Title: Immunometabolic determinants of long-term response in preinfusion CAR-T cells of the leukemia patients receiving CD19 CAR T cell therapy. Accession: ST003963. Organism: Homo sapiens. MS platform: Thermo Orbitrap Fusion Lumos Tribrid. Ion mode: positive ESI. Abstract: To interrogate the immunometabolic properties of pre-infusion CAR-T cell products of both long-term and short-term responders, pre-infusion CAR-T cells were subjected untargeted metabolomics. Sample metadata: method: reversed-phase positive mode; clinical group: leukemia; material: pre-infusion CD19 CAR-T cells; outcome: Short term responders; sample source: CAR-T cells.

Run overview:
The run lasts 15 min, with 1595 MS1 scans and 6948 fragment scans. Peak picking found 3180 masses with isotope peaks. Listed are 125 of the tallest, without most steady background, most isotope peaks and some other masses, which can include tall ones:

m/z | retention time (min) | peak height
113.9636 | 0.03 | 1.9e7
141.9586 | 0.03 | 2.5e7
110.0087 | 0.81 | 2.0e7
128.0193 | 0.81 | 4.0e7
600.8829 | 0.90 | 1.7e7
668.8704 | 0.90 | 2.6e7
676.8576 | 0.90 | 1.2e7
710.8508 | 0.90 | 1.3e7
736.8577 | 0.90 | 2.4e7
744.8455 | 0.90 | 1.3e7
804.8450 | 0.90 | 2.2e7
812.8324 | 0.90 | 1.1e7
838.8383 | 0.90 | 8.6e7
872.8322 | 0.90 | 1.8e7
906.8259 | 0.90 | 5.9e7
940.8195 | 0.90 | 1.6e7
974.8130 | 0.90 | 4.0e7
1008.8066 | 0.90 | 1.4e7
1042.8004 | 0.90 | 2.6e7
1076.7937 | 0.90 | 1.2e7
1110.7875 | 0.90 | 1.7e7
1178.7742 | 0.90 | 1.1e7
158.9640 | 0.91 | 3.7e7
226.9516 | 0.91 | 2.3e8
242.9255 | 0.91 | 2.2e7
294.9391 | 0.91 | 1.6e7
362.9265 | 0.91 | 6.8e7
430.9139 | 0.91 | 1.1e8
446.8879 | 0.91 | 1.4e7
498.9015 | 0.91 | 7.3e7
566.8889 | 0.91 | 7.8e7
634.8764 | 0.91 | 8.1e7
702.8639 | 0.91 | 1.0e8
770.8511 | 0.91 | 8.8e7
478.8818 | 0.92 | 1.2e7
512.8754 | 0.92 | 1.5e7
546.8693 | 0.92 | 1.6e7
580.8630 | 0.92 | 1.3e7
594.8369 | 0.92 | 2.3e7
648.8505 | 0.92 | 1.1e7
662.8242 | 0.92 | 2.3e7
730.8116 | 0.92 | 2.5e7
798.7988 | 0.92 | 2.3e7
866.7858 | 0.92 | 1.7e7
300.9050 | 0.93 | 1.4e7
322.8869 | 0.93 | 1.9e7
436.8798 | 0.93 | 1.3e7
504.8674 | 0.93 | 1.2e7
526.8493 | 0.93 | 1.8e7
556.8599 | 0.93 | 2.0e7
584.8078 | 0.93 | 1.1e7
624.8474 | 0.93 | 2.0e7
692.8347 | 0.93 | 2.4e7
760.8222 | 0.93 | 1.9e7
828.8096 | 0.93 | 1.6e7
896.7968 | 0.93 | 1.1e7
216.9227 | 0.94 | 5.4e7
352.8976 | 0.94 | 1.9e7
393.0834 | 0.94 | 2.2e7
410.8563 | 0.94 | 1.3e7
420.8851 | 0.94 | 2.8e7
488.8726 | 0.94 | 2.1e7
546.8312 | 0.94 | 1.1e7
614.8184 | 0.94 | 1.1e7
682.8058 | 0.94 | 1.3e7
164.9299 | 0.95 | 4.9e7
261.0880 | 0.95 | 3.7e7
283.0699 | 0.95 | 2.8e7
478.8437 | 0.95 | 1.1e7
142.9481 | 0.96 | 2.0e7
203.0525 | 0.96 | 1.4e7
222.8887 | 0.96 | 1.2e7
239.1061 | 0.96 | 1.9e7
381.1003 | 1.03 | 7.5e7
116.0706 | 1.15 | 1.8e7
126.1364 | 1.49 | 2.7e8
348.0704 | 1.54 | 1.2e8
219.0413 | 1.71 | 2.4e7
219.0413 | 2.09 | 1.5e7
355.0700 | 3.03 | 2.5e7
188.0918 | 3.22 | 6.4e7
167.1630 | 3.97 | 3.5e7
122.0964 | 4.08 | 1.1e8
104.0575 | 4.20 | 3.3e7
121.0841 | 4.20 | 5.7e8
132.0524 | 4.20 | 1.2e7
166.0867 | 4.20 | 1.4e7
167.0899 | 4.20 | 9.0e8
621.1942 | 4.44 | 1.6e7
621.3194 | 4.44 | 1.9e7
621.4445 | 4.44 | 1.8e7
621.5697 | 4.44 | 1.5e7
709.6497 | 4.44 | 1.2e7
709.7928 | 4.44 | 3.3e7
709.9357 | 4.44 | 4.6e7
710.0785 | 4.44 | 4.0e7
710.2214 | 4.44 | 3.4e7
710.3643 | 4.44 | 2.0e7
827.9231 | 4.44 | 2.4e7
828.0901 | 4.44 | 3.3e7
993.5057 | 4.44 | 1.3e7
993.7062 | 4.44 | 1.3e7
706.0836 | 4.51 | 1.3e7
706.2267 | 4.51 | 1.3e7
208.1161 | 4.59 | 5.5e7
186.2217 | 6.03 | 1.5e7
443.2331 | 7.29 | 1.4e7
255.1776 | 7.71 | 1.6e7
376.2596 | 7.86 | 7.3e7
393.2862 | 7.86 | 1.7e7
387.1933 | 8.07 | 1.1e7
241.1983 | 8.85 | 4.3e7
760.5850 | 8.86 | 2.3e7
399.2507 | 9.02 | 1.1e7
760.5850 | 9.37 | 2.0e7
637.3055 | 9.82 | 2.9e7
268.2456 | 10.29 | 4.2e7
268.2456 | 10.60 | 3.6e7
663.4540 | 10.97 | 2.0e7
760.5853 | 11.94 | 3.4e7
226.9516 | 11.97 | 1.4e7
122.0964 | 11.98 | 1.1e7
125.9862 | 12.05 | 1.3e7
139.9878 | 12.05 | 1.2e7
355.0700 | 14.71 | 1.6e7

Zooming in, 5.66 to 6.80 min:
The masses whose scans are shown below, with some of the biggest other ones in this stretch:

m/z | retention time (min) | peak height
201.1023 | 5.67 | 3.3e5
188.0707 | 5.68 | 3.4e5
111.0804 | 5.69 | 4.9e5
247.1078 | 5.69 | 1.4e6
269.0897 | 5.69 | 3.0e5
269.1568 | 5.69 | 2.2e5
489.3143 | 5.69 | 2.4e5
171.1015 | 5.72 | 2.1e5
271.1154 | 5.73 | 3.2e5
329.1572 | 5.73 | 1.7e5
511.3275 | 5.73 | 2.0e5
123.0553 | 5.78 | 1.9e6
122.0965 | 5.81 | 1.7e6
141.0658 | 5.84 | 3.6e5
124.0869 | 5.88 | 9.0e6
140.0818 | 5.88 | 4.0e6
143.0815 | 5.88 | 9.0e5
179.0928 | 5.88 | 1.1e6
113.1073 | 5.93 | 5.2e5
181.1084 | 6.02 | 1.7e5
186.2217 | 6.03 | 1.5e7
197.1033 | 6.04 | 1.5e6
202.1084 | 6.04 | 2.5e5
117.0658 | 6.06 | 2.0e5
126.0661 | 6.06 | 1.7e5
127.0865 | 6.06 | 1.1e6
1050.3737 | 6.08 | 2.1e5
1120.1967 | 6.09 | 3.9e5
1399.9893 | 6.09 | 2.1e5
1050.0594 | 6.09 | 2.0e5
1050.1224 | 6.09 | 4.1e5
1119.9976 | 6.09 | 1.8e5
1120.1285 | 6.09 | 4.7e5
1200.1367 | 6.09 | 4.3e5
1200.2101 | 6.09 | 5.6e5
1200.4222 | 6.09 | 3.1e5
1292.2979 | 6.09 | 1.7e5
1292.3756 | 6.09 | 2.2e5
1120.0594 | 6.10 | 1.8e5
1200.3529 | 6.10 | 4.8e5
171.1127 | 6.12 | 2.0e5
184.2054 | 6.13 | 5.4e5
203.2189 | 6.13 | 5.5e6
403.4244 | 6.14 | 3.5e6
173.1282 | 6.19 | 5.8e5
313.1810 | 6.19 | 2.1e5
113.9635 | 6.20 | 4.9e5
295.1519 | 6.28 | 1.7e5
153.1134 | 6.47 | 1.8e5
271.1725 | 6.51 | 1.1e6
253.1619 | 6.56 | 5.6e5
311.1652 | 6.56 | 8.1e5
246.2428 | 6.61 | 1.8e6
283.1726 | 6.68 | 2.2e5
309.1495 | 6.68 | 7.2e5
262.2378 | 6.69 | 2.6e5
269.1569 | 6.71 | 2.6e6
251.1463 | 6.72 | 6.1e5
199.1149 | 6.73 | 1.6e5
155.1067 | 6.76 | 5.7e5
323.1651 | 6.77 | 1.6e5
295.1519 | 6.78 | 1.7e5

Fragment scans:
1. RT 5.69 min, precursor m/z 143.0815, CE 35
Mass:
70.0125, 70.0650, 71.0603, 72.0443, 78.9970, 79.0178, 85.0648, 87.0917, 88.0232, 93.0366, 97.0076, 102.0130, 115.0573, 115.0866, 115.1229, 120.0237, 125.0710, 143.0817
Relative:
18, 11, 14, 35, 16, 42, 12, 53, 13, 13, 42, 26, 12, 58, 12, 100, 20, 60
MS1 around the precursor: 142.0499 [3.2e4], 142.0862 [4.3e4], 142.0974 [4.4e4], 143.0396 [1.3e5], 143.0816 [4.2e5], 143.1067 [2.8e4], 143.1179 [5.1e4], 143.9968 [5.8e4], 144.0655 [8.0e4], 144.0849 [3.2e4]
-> Composition C6H11N2O2+; not identified further.

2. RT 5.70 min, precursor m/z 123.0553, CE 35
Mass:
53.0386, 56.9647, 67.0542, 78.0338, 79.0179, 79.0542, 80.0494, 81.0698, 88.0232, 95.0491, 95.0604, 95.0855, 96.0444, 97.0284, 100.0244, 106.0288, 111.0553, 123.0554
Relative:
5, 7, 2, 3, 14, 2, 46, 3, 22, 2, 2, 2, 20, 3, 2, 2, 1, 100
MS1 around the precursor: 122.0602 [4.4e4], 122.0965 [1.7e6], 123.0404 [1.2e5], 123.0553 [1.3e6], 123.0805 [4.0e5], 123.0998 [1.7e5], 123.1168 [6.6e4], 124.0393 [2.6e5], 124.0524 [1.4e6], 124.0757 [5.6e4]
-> Likely Nicotinamide, NC(=O)c1cccnc1 (C6H6N2O, [M+H]+). Likely class: Pyridines and derivatives.
Annotated peaks: 53.0386 C4H5+; 67.0542 C5H7+; 78.0338 C5H4N+; 79.0179 C5H3O+; 80.0494 C5H6N+; 96.0444 C5H6NO+; 123.0554 C6H7N2O+ precursor
Structure candidates for C6H6N2O [M+H]+, most likely first: Nicotinamide, NC(=O)c1cccnc1: 87%; not listed: 13%

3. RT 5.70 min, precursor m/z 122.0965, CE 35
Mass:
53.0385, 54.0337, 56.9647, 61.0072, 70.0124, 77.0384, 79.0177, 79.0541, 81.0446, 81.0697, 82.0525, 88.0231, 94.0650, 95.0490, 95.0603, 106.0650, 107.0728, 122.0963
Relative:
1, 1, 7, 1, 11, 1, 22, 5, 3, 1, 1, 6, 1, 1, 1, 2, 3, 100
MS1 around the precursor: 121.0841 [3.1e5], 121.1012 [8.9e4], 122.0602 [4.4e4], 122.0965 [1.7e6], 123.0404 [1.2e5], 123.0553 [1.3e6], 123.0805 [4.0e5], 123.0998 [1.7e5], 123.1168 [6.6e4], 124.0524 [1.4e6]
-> Likely formula C8H11N ([M+H]+, ion C8H12N+).

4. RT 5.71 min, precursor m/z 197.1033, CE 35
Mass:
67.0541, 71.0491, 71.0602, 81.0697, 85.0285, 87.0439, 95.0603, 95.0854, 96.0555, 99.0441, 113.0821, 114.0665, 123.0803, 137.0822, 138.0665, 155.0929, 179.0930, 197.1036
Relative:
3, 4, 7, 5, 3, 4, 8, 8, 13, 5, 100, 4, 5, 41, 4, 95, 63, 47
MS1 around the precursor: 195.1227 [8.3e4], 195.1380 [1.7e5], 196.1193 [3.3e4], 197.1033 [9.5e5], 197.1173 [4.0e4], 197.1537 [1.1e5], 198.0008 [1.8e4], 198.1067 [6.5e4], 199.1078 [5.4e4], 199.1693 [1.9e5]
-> Likely formula C8H12N4O2 ([M+H]+, ion C8H13N4O2+).
Annotated peaks: 71.0602 C3H7N2+; 81.0697 C6H9+; 95.0603 C5H7N2+; 96.0555 C4H6N3+; 99.0441 C5H7O2+; 113.0821 C4H9N4+; 137.0822 C6H9N4+; 155.0929 C6H11N4O+; 179.0930 C8H11N4O+; 197.1036 C8H13N4O2+ precursor

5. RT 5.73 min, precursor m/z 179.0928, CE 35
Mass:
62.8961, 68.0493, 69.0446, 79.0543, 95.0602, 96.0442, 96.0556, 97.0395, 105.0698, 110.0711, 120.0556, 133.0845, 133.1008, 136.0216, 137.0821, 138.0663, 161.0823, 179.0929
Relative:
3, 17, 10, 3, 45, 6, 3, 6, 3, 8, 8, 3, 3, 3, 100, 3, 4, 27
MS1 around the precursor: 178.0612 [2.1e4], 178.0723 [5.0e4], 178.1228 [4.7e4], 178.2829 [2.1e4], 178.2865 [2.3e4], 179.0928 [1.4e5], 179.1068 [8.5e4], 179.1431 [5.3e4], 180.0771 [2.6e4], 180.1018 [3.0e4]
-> Likely formula C8H10N4O ([M+H]+, ion C8H11N4O+).
Annotated peaks: 68.0493 C4H6N+; 69.0446 C3H5N2+; 95.0602 C5H7N2+; 96.0442 C5H6NO+; 97.0395 C4H5N2O+; 110.0711 C5H8N3+; 120.0556 C6H6N3+; 137.0821 C6H9N4+; 179.0929 C8H11N4O+ precursor

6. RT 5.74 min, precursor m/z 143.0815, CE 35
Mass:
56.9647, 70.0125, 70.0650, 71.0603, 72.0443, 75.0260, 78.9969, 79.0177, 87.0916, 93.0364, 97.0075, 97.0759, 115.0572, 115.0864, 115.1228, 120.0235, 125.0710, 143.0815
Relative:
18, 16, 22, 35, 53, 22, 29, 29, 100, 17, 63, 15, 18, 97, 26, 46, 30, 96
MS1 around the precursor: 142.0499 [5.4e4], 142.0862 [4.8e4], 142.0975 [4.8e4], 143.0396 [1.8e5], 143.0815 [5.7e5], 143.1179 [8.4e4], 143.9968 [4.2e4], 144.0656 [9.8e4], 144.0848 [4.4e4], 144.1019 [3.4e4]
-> Composition C6H11N2O2+; not identified further.
Annotated peaks: 70.0650 C4H8N+; 71.0603 C3H7N2+; 72.0443 C3H6NO+; 79.0177 C5H3O+; 87.0916 C4H11N2+; 97.0759 C5H9N2+; 115.0864 C5H11N2O+; 125.0710 C6H9N2O+; 143.0815 C6H11N2O2+ precursor

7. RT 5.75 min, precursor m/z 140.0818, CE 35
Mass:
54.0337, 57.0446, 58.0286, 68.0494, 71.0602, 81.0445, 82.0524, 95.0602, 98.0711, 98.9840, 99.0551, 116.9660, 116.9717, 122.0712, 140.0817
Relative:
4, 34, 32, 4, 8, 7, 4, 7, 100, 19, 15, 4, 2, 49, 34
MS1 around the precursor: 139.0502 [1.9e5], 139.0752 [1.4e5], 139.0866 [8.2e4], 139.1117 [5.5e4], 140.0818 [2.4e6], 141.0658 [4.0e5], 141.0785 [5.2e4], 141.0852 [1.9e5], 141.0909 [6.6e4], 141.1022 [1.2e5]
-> Likely formula C6H9N3O ([M+H]+, ion C6H10N3O+).
Annotated peaks: 54.0337 C3H4N+; 57.0446 C2H5N2+; 58.0286 C2H4NO+; 71.0602 C3H7N2+; 81.0445 C4H5N2+; 95.0602 C5H7N2+; 98.0711 C4H8N3+; 99.0551 C4H7N2O+; 122.0712 C6H8N3+; 140.0817 C6H10N3O+ precursor
Structure candidates, most likely first: N-(3-methyl-1H-imidazol-3-ium-5-yl)acetamide, CC(=O)Nc1c[n+](C)c[nH]1 as [M+H]+: 6%; N-(1-methylpyrazol-4-yl)acetamide, CC(=O)Nc1cnn(C)c1 as [M+H]+: 6%; not listed: 88%

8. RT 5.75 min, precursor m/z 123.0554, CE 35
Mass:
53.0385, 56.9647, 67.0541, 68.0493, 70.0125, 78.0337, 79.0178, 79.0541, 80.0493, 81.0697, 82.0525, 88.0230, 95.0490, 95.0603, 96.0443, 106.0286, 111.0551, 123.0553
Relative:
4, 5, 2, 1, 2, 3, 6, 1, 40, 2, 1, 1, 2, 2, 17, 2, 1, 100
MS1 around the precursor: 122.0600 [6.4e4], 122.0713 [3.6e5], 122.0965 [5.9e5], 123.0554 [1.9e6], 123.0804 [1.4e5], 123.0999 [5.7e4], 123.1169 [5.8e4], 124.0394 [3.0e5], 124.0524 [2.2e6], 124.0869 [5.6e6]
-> Tentative: Nicotinamide (C6H6N2O, [M+H]+), NC(=O)c1cccnc1, or a close isomer. Ambiguous: Isonicotinamide (NC(=O)c1ccncc1) fits too.
Annotated peaks: 53.0385 C4H5+; 68.0493 C4H6N+; 78.0337 C5H4N+; 80.0493 C5H6N+; 96.0443 C5H6NO+; 106.0286 C6H4NO+; 123.0553 C6H7N2O+ precursor

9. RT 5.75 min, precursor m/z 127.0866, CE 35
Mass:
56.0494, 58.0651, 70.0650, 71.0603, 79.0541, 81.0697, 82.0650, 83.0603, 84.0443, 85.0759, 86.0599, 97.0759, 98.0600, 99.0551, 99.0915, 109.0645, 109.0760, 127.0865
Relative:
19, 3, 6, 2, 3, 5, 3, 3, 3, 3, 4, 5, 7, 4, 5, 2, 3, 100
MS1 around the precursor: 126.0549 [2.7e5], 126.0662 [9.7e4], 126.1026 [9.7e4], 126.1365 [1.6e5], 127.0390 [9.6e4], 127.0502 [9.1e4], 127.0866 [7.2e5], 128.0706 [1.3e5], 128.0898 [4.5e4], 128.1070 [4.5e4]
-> Composition C6H11N2O+; not identified further.
Annotated peaks: 56.0494 C3H6N+; 58.0651 C3H8N+; 70.0650 C4H8N+; 71.0603 C3H7N2+; 82.0650 C5H8N+; 83.0603 C4H7N2+; 84.0443 C4H6NO+; 85.0759 C4H9N2+; 86.0599 C4H8NO+; 97.0759 C5H9N2+; 98.0600 C5H8NO+; 99.0551 C4H7N2O+; 99.0915 C5H11N2+; 109.0760 C6H9N2+; 127.0865 C6H11N2O+ precursor

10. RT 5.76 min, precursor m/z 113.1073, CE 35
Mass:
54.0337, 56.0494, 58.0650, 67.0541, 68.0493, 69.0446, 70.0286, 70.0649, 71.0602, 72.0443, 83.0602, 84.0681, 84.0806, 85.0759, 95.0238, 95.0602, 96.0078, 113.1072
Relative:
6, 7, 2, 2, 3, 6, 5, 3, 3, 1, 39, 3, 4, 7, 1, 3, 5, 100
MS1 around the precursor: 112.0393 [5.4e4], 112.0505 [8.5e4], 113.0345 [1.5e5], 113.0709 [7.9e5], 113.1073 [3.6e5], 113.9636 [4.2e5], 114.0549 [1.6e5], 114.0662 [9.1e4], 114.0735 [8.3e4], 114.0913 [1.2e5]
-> Composition C6H13N2+; not identified further. May be an in-source fragment.
Annotated peaks: 54.0337 C3H4N+; 56.0494 C3H6N+; 58.0650 C3H8N+; 67.0541 C5H7+; 68.0493 C4H6N+; 69.0446 C3H5N2+; 70.0649 C4H8N+; 71.0602 C3H7N2+; 83.0602 C4H7N2+; 84.0806 C5H10N+; 85.0759 C4H9N2+; 113.1072 C6H13N2+ precursor

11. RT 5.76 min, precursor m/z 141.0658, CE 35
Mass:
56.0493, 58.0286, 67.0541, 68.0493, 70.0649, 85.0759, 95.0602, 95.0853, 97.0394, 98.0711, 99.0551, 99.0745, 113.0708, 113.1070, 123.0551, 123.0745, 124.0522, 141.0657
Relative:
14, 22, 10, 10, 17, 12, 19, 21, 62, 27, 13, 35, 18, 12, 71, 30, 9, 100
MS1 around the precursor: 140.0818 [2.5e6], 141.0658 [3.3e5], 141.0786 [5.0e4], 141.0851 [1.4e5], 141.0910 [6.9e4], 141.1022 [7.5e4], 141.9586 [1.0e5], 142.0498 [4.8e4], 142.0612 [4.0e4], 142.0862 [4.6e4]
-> Composition C6H9N2O2+; not identified further.
Annotated peaks: 56.0493 C3H6N+; 58.0286 C2H4NO+; 67.0541 C5H7+; 68.0493 C4H6N+; 70.0649 C4H8N+; 85.0759 C4H9N2+; 95.0602 C5H7N2+; 97.0394 C4H5N2O+; 99.0551 C4H7N2O+; 113.0708 C5H9N2O+; 123.0551 C6H7N2O+; 141.0657 C6H9N2O2+ precursor

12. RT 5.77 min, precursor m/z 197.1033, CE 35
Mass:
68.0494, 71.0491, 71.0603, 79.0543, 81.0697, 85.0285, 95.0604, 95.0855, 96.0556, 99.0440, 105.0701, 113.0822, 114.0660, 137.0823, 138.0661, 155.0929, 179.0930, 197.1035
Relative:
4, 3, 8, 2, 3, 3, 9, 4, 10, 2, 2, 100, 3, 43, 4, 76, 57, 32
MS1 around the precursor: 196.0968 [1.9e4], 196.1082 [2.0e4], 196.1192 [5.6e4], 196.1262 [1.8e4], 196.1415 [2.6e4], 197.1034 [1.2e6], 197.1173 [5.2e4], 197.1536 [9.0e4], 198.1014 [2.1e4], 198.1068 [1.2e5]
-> Likely formula C8H12N4O2 ([M+H]+, ion C8H13N4O2+).
Annotated peaks: 68.0494 C4H6N+; 71.0603 C3H7N2+; 95.0604 C5H7N2+; 96.0556 C4H6N3+; 113.0822 C4H9N4+; 137.0823 C6H9N4+; 138.0661 C6H8N3O+; 155.0929 C6H11N4O+; 179.0930 C8H11N4O+; 197.1035 C8H13N4O2+ precursor

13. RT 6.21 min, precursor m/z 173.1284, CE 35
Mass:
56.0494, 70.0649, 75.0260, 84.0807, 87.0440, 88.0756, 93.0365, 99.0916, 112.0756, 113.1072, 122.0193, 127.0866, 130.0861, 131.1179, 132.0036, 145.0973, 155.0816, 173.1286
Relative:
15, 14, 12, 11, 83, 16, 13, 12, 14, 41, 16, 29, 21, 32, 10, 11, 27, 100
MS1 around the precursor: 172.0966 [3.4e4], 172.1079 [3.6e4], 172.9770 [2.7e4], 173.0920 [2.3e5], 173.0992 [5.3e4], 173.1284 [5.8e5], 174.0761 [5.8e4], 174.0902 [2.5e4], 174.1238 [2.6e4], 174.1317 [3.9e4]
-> Likely formula C8H16N2O2 ([M+H]+, ion C8H17N2O2+).
Annotated peaks: 56.0494 C3H6N+; 70.0649 C4H8N+; 84.0807 C5H10N+; 87.0440 C4H7O2+; 88.0756 C4H10NO+; 99.0916 C5H11N2+; 112.0756 C6H10NO+; 113.1072 C6H13N2+; 127.0866 C6H11N2O+; 130.0861 C6H12NO2+; 131.1179 C6H15N2O+; 145.0973 C6H13N2O2+; 173.1286 C8H17N2O2+ precursor
Structure candidates for C8H16N2O2 [M+H]+, most likely first: 2-piperazin-1-ylethyl acetate, CC(=O)OCCN1CCNCC1: 22%; 1-[4-(2-hydroxyethyl)piperazin-1-yl]ethanone, CC(=O)N1CCN(CCO)CC1: 6%; not listed: 72%

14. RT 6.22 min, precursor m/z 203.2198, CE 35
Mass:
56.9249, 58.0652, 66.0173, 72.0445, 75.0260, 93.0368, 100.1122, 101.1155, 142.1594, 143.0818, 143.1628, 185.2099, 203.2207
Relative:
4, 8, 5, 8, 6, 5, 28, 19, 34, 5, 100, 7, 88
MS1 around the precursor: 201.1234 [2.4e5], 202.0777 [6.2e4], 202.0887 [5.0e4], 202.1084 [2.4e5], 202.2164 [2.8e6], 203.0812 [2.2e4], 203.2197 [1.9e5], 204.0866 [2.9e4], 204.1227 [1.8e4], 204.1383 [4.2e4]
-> Composition C12H28NO+; not identified further. What was isolated is the M+1 isotope of that ion.

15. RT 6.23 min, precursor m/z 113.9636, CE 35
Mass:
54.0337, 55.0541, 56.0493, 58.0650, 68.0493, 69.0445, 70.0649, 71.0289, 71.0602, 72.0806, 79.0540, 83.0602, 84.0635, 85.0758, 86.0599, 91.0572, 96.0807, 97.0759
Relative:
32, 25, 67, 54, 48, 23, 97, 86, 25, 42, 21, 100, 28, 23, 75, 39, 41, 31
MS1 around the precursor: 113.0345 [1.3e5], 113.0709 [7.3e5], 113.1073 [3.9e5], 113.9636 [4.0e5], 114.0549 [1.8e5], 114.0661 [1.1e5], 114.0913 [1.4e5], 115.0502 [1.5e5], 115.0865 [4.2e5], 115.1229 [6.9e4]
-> No confident formula. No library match. The spectrum may be mixed.

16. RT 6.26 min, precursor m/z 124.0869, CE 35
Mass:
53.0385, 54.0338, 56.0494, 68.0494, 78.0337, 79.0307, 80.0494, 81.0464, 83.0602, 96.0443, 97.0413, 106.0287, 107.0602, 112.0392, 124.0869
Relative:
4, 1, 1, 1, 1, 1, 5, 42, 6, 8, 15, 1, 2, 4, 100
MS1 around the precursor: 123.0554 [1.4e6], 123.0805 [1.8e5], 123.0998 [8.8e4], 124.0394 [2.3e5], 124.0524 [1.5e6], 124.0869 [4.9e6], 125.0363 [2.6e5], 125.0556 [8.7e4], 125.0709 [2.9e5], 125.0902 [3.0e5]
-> Likely formula C6H9N3 ([M+H]+, ion C6H10N3+).

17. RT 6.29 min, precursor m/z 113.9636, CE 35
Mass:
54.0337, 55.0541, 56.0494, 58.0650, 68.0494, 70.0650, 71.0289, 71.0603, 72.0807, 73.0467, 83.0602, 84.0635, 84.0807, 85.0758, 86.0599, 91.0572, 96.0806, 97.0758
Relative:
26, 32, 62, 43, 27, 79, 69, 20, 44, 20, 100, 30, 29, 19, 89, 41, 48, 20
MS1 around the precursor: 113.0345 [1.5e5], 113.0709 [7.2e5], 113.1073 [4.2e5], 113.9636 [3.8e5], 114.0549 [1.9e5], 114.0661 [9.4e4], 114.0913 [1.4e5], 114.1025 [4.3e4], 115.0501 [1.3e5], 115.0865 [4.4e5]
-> No confident formula. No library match. The spectrum may be mixed.

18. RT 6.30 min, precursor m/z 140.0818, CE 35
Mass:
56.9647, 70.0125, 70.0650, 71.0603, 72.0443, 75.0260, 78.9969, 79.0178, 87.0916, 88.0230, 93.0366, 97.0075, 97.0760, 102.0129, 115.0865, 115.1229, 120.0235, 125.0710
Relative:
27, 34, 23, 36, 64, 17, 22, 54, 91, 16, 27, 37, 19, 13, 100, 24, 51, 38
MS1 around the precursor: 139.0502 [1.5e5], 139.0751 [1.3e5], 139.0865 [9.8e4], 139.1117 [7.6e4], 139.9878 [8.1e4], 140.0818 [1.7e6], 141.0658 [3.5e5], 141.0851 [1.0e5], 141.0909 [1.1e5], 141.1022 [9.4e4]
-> Composition C6H10N3O+; not identified further. A better scan would help confirm this. Some main peaks are unassigned, so the spectrum may be mixed.

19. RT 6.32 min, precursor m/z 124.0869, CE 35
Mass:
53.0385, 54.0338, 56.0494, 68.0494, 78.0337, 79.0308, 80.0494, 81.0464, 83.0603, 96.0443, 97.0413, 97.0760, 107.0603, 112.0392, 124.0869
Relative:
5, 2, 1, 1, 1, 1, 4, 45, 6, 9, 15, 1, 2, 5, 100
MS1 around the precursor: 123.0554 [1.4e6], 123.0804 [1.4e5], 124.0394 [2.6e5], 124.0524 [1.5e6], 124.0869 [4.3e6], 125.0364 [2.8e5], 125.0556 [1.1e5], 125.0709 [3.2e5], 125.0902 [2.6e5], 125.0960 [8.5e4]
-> Likely formula C6H9N3 ([M+H]+, ion C6H10N3+).

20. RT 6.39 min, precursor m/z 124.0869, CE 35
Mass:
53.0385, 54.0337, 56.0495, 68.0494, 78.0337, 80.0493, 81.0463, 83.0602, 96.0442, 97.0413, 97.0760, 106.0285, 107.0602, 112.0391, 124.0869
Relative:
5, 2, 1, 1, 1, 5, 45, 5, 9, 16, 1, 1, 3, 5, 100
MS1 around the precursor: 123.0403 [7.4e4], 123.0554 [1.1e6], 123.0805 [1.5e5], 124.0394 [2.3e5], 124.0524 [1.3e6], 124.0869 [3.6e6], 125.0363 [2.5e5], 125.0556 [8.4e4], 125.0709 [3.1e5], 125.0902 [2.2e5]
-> Likely formula C6H9N3 ([M+H]+, ion C6H10N3+).

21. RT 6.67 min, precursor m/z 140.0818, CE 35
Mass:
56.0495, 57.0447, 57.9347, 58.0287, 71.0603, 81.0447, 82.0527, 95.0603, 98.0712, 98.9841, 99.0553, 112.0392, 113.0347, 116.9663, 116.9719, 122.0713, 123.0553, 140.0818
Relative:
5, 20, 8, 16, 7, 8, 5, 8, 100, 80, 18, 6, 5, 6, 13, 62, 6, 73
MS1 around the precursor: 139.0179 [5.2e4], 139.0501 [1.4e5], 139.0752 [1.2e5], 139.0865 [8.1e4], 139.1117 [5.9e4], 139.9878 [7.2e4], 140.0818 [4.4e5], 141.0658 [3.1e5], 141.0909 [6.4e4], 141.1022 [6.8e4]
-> Likely formula C6H9N3O ([M+H]+, ion C6H10N3O+). Likely class: Organonitrogen compounds.
Annotated peaks: 56.0495 C3H6N+; 57.0447 C2H5N2+; 58.0287 C2H4NO+; 71.0603 C3H7N2+; 81.0447 C4H5N2+; 95.0603 C5H7N2+; 98.0712 C4H8N3+; 99.0553 C4H7N2O+; 122.0713 C6H8N3+; 123.0553 C6H7N2O+; 140.0818 C6H10N3O+ precursor
Structure candidates, most likely first: N-(3-methyl-1H-imidazol-3-ium-5-yl)acetamide, CC(=O)Nc1c[n+](C)c[nH]1 as [M+H]+: 6%; N-(1-methylpyrazol-4-yl)acetamide, CC(=O)Nc1cnn(C)c1 as [M+H]+: 6%; not listed: 88%

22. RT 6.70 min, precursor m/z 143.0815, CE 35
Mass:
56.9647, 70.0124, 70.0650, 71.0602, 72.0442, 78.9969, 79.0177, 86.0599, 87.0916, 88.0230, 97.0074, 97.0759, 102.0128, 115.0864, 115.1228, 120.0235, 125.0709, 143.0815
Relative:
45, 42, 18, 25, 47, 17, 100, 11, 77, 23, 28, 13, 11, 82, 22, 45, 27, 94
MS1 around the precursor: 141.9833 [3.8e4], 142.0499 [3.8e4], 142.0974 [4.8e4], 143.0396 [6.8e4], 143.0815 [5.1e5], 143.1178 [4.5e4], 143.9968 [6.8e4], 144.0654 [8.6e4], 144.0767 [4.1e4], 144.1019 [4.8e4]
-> Composition C6H11N2O2+; not identified further.
Annotated peaks: 70.0650 C4H8N+; 71.0602 C3H7N2+; 72.0442 C3H6NO+; 79.0177 C5H3O+; 86.0599 C4H8NO+; 87.0916 C4H11N2+; 97.0759 C5H9N2+; 115.0864 C5H11N2O+; 125.0709 C6H9N2O+; 143.0815 C6H11N2O2+ precursor
Structure candidates for C6H10N2O2 [M+H]+, most likely first: piperazine-1,4-dicarbaldehyde, O=CN1CCN(C=O)CC1: 35%; 2-methyl-3-oxopiperazine-1-carbaldehyde, CC1C(=O)NCCN1C=O: 12%; Cyclo(-Ala-Ala), CC1NC(=O)C(C)NC1=O: 6%; not listed: 47%

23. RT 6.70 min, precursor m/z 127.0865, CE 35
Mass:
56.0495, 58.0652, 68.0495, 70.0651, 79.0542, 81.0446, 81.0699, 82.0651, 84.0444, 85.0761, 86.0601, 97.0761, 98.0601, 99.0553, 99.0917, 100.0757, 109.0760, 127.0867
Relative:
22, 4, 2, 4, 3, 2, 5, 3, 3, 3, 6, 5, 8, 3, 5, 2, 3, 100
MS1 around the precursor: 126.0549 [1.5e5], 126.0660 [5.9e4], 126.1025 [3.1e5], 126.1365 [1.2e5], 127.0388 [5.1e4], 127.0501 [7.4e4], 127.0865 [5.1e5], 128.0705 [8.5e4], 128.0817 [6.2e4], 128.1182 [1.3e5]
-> Composition C6H11N2O+; not identified further.
Annotated peaks: 56.0495 C3H6N+; 58.0652 C3H8N+; 68.0495 C4H6N+; 70.0651 C4H8N+; 81.0446 C4H5N2+; 82.0651 C5H8N+; 84.0444 C4H6NO+; 85.0761 C4H9N2+; 86.0601 C4H8NO+; 97.0761 C5H9N2+; 98.0601 C5H8NO+; 99.0553 C4H7N2O+; 99.0917 C5H11N2+; 100.0757 C5H10NO+; 109.0760 C6H9N2+; 127.0867 C6H11N2O+ precursor

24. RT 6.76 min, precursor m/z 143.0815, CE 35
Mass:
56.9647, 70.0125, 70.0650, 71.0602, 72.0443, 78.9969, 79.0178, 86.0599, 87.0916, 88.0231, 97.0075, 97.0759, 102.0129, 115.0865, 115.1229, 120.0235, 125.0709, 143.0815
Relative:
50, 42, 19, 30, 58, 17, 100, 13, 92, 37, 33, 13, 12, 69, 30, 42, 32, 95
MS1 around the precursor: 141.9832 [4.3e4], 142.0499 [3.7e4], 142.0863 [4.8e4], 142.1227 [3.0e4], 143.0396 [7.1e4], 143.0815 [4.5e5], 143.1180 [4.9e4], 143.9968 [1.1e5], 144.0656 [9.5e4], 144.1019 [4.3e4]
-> Composition C6H11N2O2+; not identified further.
Annotated peaks: 70.0650 C4H8N+; 71.0602 C3H7N2+; 72.0443 C3H6NO+; 79.0178 C5H3O+; 86.0599 C4H8NO+; 87.0916 C4H11N2+; 97.0759 C5H9N2+; 115.0865 C5H11N2O+; 125.0709 C6H9N2O+; 143.0815 C6H11N2O2+ precursor

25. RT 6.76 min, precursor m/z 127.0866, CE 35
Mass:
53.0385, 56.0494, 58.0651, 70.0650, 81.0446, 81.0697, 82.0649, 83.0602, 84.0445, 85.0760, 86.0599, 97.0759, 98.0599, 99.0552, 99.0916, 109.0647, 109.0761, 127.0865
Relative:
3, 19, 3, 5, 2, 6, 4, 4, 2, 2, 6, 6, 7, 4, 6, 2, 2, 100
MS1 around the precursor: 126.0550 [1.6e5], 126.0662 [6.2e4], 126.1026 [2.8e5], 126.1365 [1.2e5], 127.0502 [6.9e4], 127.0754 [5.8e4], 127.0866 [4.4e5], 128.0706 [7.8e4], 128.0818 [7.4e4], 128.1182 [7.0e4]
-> Composition C6H11N2O+; not identified further.
Annotated peaks: 53.0385 C4H5+; 56.0494 C3H6N+; 58.0651 C3H8N+; 70.0650 C4H8N+; 81.0446 C4H5N2+; 82.0649 C5H8N+; 83.0602 C4H7N2+; 84.0445 C4H6NO+; 85.0760 C4H9N2+; 86.0599 C4H8NO+; 97.0759 C5H9N2+; 98.0599 C5H8NO+; 99.0552 C4H7N2O+; 99.0916 C5H11N2+; 109.0761 C6H9N2+; 127.0865 C6H11N2O+ precursor

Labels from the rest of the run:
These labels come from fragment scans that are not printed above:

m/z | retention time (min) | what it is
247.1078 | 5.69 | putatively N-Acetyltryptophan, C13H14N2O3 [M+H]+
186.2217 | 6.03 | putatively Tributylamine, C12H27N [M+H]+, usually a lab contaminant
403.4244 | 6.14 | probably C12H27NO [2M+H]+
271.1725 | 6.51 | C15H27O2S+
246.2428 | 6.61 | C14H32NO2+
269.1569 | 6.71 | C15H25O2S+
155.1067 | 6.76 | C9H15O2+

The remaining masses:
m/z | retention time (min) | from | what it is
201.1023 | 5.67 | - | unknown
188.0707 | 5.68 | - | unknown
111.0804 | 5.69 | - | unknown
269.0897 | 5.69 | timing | probably [M+Na]+ of the molecule that gives 247.1078 (putatively N-Acetyltryptophan)
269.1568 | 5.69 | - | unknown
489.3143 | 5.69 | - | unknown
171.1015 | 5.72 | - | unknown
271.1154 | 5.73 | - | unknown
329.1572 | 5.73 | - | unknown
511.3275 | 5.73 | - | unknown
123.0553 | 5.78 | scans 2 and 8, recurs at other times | likely Nicotinamide, C6H6N2O [M+H]+ (perhaps background, or a peak's tail)
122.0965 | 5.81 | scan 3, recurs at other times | probably C8H11N [M+H]+ (perhaps background, or a peak's tail)
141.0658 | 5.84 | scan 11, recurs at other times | C6H9N2O2+ (perhaps background, or a peak's tail)
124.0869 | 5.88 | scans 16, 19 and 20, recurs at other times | probably C6H9N3 [M+H]+ (perhaps background, or a peak's tail)
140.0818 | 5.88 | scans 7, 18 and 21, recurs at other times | probably C6H9N3O [M+H]+ (perhaps background, or a peak's tail)
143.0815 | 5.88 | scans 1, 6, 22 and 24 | probably C6H11N2O2+
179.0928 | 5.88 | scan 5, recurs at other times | probably C8H10N4O [M+H]+ (perhaps background, or a peak's tail)
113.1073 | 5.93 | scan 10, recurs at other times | C6H13N2+ (perhaps background, or a peak's tail)
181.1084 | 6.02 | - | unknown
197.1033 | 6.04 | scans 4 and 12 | probably C8H12N4O2 [M+H]+
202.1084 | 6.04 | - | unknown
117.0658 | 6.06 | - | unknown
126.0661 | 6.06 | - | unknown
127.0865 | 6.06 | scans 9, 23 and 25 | C6H11N2O+
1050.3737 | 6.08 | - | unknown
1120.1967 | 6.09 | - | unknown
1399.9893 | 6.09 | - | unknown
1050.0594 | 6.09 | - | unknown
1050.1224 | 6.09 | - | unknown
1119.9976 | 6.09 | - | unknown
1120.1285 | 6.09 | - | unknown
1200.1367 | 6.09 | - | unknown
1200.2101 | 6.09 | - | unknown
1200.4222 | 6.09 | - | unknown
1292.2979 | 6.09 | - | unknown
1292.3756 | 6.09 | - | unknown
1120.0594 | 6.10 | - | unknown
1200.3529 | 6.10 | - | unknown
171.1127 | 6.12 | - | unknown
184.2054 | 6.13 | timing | probably [M+H-H2O]+ of the molecule that gives 403.4244 (C12H27NO)
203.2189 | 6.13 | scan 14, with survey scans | probably an isotope peak of 202.2157
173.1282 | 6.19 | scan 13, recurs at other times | probably C8H16N2O2 [M+H]+ (perhaps background, or a peak's tail)
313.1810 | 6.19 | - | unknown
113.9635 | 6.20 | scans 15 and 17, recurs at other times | unknown (perhaps background, or a peak's tail)
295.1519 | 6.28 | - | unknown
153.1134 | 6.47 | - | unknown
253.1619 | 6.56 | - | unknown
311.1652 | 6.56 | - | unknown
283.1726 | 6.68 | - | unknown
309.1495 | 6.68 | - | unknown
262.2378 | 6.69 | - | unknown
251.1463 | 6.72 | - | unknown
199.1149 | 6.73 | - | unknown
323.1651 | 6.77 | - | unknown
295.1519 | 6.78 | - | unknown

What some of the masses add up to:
- At 5.69 min, 2 masses probably come from one molecule, putatively N-Acetyltryptophan (C13H14N2O3): 247.1078 [M+H]+ and 269.0897 [M+Na]+.
- At 6.14 min, 2 masses probably come from one molecule, C12H27NO: 403.4244 [2M+H]+ and 184.2054 [M+H-H2O]+.